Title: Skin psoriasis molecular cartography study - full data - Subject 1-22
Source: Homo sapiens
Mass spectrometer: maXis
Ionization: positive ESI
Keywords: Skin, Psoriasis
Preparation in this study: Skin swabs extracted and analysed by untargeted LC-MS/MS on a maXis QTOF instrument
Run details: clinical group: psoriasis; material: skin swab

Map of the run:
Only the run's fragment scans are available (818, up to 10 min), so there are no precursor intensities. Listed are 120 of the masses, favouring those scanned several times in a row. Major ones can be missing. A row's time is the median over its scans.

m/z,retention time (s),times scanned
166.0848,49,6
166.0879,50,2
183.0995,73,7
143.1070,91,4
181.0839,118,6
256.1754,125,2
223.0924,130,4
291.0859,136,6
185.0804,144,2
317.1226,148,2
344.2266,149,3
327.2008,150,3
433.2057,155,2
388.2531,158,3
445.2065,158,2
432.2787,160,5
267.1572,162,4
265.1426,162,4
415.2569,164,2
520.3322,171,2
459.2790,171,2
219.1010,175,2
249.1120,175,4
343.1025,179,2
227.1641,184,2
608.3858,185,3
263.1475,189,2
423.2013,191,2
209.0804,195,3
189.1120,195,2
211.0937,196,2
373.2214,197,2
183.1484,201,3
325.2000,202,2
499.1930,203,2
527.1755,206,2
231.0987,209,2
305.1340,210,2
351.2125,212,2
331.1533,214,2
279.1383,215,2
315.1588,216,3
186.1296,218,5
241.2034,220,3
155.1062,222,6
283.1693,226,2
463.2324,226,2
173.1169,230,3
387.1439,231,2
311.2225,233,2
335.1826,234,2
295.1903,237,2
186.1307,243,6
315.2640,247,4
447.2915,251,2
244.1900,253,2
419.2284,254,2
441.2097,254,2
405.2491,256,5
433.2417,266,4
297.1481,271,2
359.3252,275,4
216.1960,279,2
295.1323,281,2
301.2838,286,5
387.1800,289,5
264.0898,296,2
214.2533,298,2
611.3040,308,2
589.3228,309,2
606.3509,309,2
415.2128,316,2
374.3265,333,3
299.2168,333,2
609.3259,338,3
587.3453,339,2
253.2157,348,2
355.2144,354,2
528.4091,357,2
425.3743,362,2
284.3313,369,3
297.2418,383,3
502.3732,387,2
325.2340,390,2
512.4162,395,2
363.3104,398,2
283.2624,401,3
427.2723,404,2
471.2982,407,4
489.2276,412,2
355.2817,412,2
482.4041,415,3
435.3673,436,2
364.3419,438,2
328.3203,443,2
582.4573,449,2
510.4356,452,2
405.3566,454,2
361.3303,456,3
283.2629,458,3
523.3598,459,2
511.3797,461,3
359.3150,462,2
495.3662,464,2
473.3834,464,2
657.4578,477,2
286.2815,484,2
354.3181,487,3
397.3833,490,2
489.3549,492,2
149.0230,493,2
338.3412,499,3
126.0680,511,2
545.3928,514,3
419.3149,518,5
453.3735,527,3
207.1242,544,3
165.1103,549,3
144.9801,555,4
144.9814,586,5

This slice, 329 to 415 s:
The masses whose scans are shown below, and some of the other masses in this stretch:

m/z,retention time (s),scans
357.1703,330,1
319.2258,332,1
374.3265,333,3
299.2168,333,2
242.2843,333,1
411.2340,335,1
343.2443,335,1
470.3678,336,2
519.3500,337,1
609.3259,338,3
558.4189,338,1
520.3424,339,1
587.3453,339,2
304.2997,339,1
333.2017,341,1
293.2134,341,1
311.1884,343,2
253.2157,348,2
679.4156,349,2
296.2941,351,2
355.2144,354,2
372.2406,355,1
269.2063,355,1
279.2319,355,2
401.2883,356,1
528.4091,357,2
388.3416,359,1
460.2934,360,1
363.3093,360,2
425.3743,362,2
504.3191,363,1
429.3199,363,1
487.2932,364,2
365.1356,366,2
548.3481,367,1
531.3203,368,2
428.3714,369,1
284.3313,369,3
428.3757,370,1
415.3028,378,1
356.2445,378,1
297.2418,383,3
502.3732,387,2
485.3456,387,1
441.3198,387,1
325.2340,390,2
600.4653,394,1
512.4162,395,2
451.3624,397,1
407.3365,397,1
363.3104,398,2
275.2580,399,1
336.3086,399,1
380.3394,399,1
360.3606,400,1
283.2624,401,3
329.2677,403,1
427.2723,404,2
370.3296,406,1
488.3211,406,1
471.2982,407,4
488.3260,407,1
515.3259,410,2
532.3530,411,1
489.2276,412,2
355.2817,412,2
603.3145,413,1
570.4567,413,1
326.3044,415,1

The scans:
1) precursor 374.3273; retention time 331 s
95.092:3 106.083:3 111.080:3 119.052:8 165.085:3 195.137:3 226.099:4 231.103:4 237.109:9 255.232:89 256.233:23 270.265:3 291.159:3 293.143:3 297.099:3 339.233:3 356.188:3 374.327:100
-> Ion formula probably C21H44NO4+. A better scan would help confirm this.
Assigned peaks:
  m/z 374.327 C21H44NO4+ (precursor)
  m/z 255.232 C16H31O2+

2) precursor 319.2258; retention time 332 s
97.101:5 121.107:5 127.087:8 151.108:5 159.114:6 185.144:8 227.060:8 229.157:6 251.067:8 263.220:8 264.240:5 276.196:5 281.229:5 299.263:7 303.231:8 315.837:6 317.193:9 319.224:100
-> Ion formula probably C20H31O3+. A better scan would help confirm this.

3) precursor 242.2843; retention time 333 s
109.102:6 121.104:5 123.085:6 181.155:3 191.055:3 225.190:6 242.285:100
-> Ion formula probably C16H36N+.

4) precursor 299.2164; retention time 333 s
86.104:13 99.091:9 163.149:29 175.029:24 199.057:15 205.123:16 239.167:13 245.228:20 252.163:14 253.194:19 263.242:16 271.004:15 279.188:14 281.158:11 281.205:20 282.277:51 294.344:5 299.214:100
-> Mass differences fit H2O to 281.205. By mass alone: 163.149 C12H19+, 99.091 C5H11N2+. No confident formula. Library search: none.

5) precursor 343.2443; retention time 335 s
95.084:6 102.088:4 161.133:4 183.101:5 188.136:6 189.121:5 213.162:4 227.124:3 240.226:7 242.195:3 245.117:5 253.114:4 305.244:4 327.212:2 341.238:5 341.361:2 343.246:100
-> Ion formula C17H36NaO5+; adduct and structure open. Another ion of the same compound would help confirm this.

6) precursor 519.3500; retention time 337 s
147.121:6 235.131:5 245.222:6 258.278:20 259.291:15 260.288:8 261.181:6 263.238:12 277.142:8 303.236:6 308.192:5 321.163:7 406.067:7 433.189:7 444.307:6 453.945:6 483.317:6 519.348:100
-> Ion formula probably C25H52NaO9+. Another ion of the same compound would help confirm this.

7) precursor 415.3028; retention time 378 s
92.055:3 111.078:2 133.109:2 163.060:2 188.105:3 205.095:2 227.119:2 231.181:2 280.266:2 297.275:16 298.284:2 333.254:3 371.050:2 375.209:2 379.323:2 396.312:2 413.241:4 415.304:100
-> Ion formula C21H44NaO6+; adduct and structure open. Another ion of the same compound would help confirm this.

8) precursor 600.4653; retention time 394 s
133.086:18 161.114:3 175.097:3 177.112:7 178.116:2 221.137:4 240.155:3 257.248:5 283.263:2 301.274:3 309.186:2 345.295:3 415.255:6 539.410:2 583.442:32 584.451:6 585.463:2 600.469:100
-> Tentatively Polidocanol, CCCCCCCCCCCCOCCOCCOCCOCCOCCOCCOCCOCCOCCO or a related isomer (C30H62O10, [M+NH4]+). Class: Organooxygen compounds.
Assigned peaks:
  m/z 600.469 C30H66NO10+ (precursor)
  m/z 583.442 C30H63O10+ (loss of NH3)
  m/z 415.255 C18H39O10+
  m/z 301.274 C18H37O3+
  m/z 283.263 C18H35O2+
  m/z 257.248 C16H33O2+
  m/z 221.137 C10H21O5+
  m/z 177.112 C8H17O4+
  m/z 175.097 C8H15O4+
  m/z 133.086 C6H13O3+

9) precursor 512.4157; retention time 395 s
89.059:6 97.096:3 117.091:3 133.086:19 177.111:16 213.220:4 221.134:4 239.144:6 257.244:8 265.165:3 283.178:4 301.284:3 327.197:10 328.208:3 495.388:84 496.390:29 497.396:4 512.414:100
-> Tentatively Dodecylheptaglycol, CCCCCCCCCCCCOCCOCCOCCOCCOCCOCCOCCO or a related isomer (C26H54O8, [M+NH4]+). Class: Organooxygen compounds.
Assigned peaks:
  m/z 512.414 C26H58NO8+ (precursor)
  m/z 495.388 C26H55O8+ (loss of NH3)
  m/z 213.220 C14H29O+
  m/z 177.111 C8H17O4+
  m/z 133.086 C6H13O3+
  m/z 89.059 C4H9O2+

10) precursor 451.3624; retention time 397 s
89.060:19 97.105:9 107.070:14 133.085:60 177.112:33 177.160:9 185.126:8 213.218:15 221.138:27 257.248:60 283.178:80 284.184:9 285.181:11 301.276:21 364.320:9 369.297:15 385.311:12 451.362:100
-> Likely formula C24H50O7 ([M+H]+, ion C24H51O7+).
Chance of each structure for C24H50O7 [M+H]+:
  Hexaethylene glycol monododecyl ether, CCCCCCCCCCCCOCCOCCOCCOCCOCCOCCO 38%
  CCCCCCCCOCCOCCOCCOCCOCCOCCCCCCO 8%
  CCCCCCCCCCCCC(O)COCCOCCOCCOCCOCCO 4%
  CCCCCCCOCCOCCOCCOCCOCCOCCOCCCCC 4%
  CCCCCCCC(CCCC)OCCOCCOCCOCCOCCOCCO 4%
  none of these 42%
Assigned peaks:
  m/z 451.362 C24H51O7+ (precursor)
  m/z 369.297 C22H41O4+
  m/z 257.248 C16H33O2+
  m/z 107.070 C4H11O3+

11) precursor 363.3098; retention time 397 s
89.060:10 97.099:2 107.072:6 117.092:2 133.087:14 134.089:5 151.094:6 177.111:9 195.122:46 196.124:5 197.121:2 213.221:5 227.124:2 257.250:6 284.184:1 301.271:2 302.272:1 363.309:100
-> Tentatively 3,6,9,12-Tetraoxatetracosan-1-ol, CCCCCCCCCCCCOCCOCCOCCOCCO or a related isomer (C20H42O5, [M+H]+). A better scan would help confirm this.
Chance of each structure for C20H42O5 [M+H]+:
  3,6,9,12-Tetraoxatetracosan-1-ol, CCCCCCCCCCCCOCCOCCOCCOCCO 13%
  2-[2-[2-[2-(3-methylundecoxy)ethoxy]ethoxy]ethoxy]ethanol, CCCCCCCCC(C)CCOCCOCCOCCOCCO 3%
  none of these 84%
Assigned peaks:
  m/z 363.309 C20H43O5+ (precursor)
  m/z 213.221 C14H29O+
  m/z 195.122 C8H19O5+

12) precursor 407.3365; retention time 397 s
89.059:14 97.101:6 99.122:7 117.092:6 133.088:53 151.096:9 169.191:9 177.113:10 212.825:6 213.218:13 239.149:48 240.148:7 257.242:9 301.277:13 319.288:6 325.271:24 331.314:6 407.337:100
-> Ion formula C22H47O6+; adduct and structure open.

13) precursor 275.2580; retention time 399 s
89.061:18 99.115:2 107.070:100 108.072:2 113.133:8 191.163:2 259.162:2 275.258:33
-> Likely 2-(2-dodecoxyethoxy)ethanol, CCCCCCCCCCCCOCCOCCO or a close isomer (C16H34O3, [M+H]+).
Assigned peaks:
  m/z 275.258 C16H35O3+ (precursor)
  m/z 113.133 C8H17+
  m/z 107.070 C4H11O3+

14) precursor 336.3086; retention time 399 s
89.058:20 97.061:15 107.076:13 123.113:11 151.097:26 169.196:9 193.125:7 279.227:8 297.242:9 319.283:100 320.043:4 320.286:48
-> Ion formula probably C18H42NO4+. A better scan would help confirm this.
Chance of each structure for C18H38O4 [M+NH4]+:
  Triethylene Glycol Monododecyl Ether, CCCCCCCCCCCCOCCOCCOCCO 10%
  none of these 90%
Assigned peaks:
  m/z 319.283 C18H39O4+ (loss of NH3)
  m/z 169.196 C12H25+
  m/z 151.097 C6H15O4+

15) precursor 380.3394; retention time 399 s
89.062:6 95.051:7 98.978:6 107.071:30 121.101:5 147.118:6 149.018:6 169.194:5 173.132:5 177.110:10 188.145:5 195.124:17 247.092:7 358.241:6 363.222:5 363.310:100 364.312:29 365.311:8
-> Elutes with scan 11, and together they fit one molecule, C20H42O5, as [M+H]+ there and [M+NH4]+ here. Likely 3,6,9,12-Tetraoxatetracosan-1-ol, CCCCCCCCCCCCOCCOCCOCCOCCO or a close isomer (C20H42O5, [M+NH4]+). A better scan would help confirm this.
Assigned peaks:
  m/z 363.310 C20H43O5+ (loss of NH3)
  m/z 173.132 C13H17+
  m/z 121.101 C9H13+

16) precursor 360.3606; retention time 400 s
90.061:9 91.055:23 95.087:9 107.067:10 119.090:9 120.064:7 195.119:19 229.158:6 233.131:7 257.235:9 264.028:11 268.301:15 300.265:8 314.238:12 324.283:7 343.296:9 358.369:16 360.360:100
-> Tentatively Cetalkonium, CCCCCCCCCCCCCCCC[N+](C)(C)Cc1ccccc1 or a related isomer (C25H46N, [M]+).

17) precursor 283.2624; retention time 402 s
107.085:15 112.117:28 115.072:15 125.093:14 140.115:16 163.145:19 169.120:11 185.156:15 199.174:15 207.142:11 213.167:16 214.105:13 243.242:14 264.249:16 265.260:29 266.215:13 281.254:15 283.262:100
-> Ion formula C18H35O2+; adduct and structure open. A better scan would help confirm this. Much of the strong signal is not assigned to this ion.

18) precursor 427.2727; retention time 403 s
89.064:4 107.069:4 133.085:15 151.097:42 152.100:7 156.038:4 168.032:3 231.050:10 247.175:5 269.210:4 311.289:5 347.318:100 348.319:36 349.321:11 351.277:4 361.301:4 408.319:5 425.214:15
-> Ion formula probably C20H43O7S+. A better scan would help confirm this.

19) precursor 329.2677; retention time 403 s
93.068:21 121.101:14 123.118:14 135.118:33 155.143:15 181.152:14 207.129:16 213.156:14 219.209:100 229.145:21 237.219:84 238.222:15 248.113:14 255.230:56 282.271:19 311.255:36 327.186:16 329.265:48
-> Ion formula C19H37O4+; adduct and structure open. A better scan would help confirm this.

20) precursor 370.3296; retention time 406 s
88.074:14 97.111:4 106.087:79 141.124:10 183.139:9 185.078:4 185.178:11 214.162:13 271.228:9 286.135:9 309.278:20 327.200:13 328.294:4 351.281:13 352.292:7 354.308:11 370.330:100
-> Ion formula probably C22H44NO3+.
Assigned peaks:
  m/z 370.330 C22H44NO3+ (precursor)
  m/z 309.278 C20H37O2+ (loss of C2H7NO)
  m/z 271.228 C16H31O3+ (loss of C6H13N)
  m/z 106.087 C4H12NO2+

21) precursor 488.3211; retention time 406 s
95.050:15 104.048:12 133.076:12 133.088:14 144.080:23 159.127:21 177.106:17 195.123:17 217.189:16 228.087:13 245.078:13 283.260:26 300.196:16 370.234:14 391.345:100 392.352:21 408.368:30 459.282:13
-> Ion formula probably C22H50NO8S+. A better scan would help confirm this.

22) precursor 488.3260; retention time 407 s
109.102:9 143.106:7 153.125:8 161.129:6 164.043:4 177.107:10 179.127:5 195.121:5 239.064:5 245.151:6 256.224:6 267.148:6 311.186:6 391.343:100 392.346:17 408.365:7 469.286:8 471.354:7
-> Tentatively CCCCCCCCCCCCCCOCCOCCOCCOCCOS(=O)(=O)O or a related isomer (C22H46O8S, [M+NH4]+). A better scan would help confirm this.
Assigned peaks:
  m/z 391.343 C22H47O5+ (loss of H3NO3S)
  m/z 195.121 C12H19S+
  m/z 179.127 C8H19O4+
  m/z 143.106 C8H15O2+
  m/z 109.102 C8H13+

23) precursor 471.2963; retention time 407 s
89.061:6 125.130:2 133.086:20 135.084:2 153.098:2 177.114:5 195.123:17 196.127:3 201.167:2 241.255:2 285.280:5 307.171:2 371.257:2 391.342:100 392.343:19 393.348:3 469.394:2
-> Comes out with scan 22, and together they fit one molecule, C22H46O8S, as [M+NH4]+ there and [M+H]+ here. Tentatively CCCCCCCCCCCCCCOCCOCCOCCOCCOS(=O)(=O)O or a related isomer (C22H46O8S, [M+H]+).
Assigned peaks:
  m/z 391.342 C22H47O5+ (loss of SO3)
  m/z 285.280 C18H37O2+
  m/z 195.123 C8H19O5+
  m/z 133.086 C6H13O3+

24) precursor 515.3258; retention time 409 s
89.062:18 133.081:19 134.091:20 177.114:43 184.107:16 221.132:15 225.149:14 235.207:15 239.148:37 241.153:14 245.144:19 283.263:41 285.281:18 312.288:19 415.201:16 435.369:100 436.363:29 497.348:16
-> Ion formula C24H51O9S+; adduct and structure open. A better scan would help confirm this.

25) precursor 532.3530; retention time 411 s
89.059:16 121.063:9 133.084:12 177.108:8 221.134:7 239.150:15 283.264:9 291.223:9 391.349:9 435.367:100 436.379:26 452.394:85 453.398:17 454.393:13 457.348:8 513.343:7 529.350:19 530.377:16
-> Ion formula probably C24H54NO9S+. A better scan would help confirm this.

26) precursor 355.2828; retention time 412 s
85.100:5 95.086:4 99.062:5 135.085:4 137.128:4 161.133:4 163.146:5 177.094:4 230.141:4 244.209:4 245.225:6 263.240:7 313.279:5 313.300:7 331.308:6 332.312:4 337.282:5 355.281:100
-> Ion formula C21H39O4+; adduct and structure open. A better scan would help confirm this.

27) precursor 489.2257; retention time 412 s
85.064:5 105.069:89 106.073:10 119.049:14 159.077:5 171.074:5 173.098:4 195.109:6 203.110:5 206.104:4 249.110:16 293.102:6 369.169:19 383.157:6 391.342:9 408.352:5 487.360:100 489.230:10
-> Ion formula probably C30H33O6+. Another ion of the same compound would help confirm this.
Assigned peaks:
  m/z 489.230 C30H33O6+ (precursor)
  m/z 369.169 C22H25O5+
  m/z 293.102 C15H17O6+
  m/z 119.049 C8H7O+
  m/z 105.069 C8H9+
  m/z 85.064 C5H9O+

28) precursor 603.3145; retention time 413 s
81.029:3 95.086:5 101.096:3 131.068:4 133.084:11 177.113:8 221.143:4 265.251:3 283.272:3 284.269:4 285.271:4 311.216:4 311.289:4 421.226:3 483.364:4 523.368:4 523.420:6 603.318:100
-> Ion formula probably C29H43N6O8+. This spectrum alone may not be enough to confirm it.
Chance of each structure for C29H42N6O8 [M+H]+:
  CC(C)C(N)C(=O)N1CCCC1C(=O)NC(Cc1ccc(O)cc1)C(=O)N1CCCC1C(=O)NC(CCC(N)=O)C(=O)O 20%
  none of these 80%
Assigned peaks:
  m/z 603.318 C29H43N6O8+ (precursor)
  m/z 311.289 C16H35N6+
  m/z 284.269 C16H34N3O+
  m/z 101.096 C6H13O+
  m/z 95.086 C7H11+

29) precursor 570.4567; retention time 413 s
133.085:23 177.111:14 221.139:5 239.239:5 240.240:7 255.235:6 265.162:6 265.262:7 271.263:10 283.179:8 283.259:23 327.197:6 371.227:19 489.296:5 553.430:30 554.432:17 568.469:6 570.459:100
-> Ion formula probably C29H64NO9+.

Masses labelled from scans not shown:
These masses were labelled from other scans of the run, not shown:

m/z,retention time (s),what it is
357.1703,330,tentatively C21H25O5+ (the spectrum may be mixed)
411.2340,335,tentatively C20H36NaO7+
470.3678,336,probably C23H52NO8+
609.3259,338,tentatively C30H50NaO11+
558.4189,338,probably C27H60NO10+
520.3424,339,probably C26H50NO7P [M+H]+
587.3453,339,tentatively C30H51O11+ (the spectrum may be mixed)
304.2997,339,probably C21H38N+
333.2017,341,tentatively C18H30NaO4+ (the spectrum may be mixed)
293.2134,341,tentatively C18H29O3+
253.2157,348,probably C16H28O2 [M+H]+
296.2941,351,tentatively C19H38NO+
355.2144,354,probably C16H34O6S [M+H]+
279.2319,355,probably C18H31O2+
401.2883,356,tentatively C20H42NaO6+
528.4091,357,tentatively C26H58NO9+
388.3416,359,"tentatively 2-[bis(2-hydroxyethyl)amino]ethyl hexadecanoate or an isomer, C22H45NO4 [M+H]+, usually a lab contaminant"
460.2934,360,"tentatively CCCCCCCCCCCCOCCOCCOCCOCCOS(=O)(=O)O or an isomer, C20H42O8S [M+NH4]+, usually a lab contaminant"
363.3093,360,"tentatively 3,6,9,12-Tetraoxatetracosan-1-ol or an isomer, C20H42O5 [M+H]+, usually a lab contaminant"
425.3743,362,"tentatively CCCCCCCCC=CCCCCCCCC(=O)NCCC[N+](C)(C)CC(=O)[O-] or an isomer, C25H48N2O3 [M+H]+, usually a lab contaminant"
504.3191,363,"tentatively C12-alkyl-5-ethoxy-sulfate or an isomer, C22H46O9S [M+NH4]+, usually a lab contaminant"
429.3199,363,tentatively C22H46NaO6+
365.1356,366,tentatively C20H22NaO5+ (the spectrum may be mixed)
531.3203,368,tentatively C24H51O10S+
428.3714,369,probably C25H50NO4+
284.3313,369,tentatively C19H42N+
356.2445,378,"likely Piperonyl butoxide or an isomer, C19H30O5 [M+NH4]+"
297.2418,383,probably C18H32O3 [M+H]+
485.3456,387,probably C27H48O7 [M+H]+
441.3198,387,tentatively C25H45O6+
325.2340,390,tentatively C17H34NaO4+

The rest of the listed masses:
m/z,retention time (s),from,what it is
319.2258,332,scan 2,tentatively C20H31O3+
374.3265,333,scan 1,tentatively C21H44NO4+
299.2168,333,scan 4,unassigned
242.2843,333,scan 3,tentatively C16H36N+
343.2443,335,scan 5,probably C17H36NaO5+
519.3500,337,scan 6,tentatively C25H52NaO9+
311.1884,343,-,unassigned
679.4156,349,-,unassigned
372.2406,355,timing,probably [M+NH4]+ of the molecule that gives 355.2144 (C16H34O6S)
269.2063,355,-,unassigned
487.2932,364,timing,"probably [M+H]+ of the molecule that gives 504.3191 (tentatively C12-alkyl-5-ethoxy-sulfate or an isomer), usually a lab contaminant"
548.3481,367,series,"probably a PEG-type polymer or detergent, one of a series 44.026 Da apart in neutral mass"
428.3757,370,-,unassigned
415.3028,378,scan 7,probably C21H44NaO6+
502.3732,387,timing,probably [M+NH4]+ of the molecule that gives 485.3456 (C27H48O7)
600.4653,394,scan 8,"tentatively Polidocanol or an isomer, C30H62O10 [M+NH4]+, usually a lab contaminant"
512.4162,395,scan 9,"tentatively Dodecylheptaglycol or an isomer, C26H54O8 [M+NH4]+, usually a lab contaminant"
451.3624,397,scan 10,probably C24H50O7 [M+H]+
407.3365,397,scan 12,probably C22H47O6+
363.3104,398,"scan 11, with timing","probably [M+H]+ of the molecule that gives 380.3394 (likely 3,6,9,12-Tetraoxatetracosan-1-ol or an isomer), usually a lab contaminant"
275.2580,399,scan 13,"likely 2-(2-dodecoxyethoxy)ethanol or an isomer, C16H34O3 [M+H]+, usually a lab contaminant"
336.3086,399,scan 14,tentatively C18H42NO4+
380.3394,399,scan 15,"likely 3,6,9,12-Tetraoxatetracosan-1-ol or an isomer, C20H42O5 [M+NH4]+, usually a lab contaminant"
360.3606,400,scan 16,"tentatively Cetalkonium or an isomer, C25H46N [M]+, usually a lab contaminant"
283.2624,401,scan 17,probably C18H35O2+ (the spectrum may be mixed)
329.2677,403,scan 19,probably C19H37O4+
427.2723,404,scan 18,tentatively C20H43O7S+
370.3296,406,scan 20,tentatively C22H44NO3+
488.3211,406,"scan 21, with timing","probably [M+NH4]+ of the molecule that gives 471.2982 (tentatively CCCCCCCCCCCCCCOCCOCCOCCOCCOS(=O)(=O)O or an isomer), usually a lab contaminant"
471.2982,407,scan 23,"tentatively CCCCCCCCCCCCCCOCCOCCOCCOCCOS(=O)(=O)O or an isomer, C22H46O8S [M+H]+, usually a lab contaminant"
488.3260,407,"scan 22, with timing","probably [M+NH4]+ of the molecule that gives 471.2982 (tentatively CCCCCCCCCCCCCCOCCOCCOCCOCCOS(=O)(=O)O or an isomer), usually a lab contaminant"
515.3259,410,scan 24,probably C24H51O9S+
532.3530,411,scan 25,tentatively C24H54NO9S+
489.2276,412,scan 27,tentatively C30H33O6+
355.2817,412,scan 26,probably C21H39O4+
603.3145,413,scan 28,tentatively C29H43N6O8+
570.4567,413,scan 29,"tentatively C29H64NO9+, in a PEG-type series, so probably a contaminant"
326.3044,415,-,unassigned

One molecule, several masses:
- At 354 s, 2 masses probably come from one molecule, C16H34O6S: 355.2144 [M+H]+ and 372.2406 [M+NH4]+.
- At 363 s, 2 masses probably come from one molecule, tentatively C12-alkyl-5-ethoxy-sulfate or an isomer (C22H46O9S), usually a lab contaminant: 504.3191 [M+NH4]+ and 487.2932 [M+H]+.
- At 387 s, 2 masses probably come from one molecule, C27H48O7: 485.3456 [M+H]+ and 502.3732 [M+NH4]+.
- At 399 s, 2 masses probably come from one molecule, likely 3,6,9,12-Tetraoxatetracosan-1-ol or an isomer (C20H42O5), usually a lab contaminant: 380.3394 [M+NH4]+ and 363.3104 [M+H]+.
- At 407 s, 3 masses probably come from one molecule, tentatively CCCCCCCCCCCCCCOCCOCCOCCOCCOS(=O)(=O)O or an isomer (C22H46O8S), usually a lab contaminant: 471.2982 [M+H]+, 488.3211 [M+NH4]+ and 488.3260 [M+NH4]+.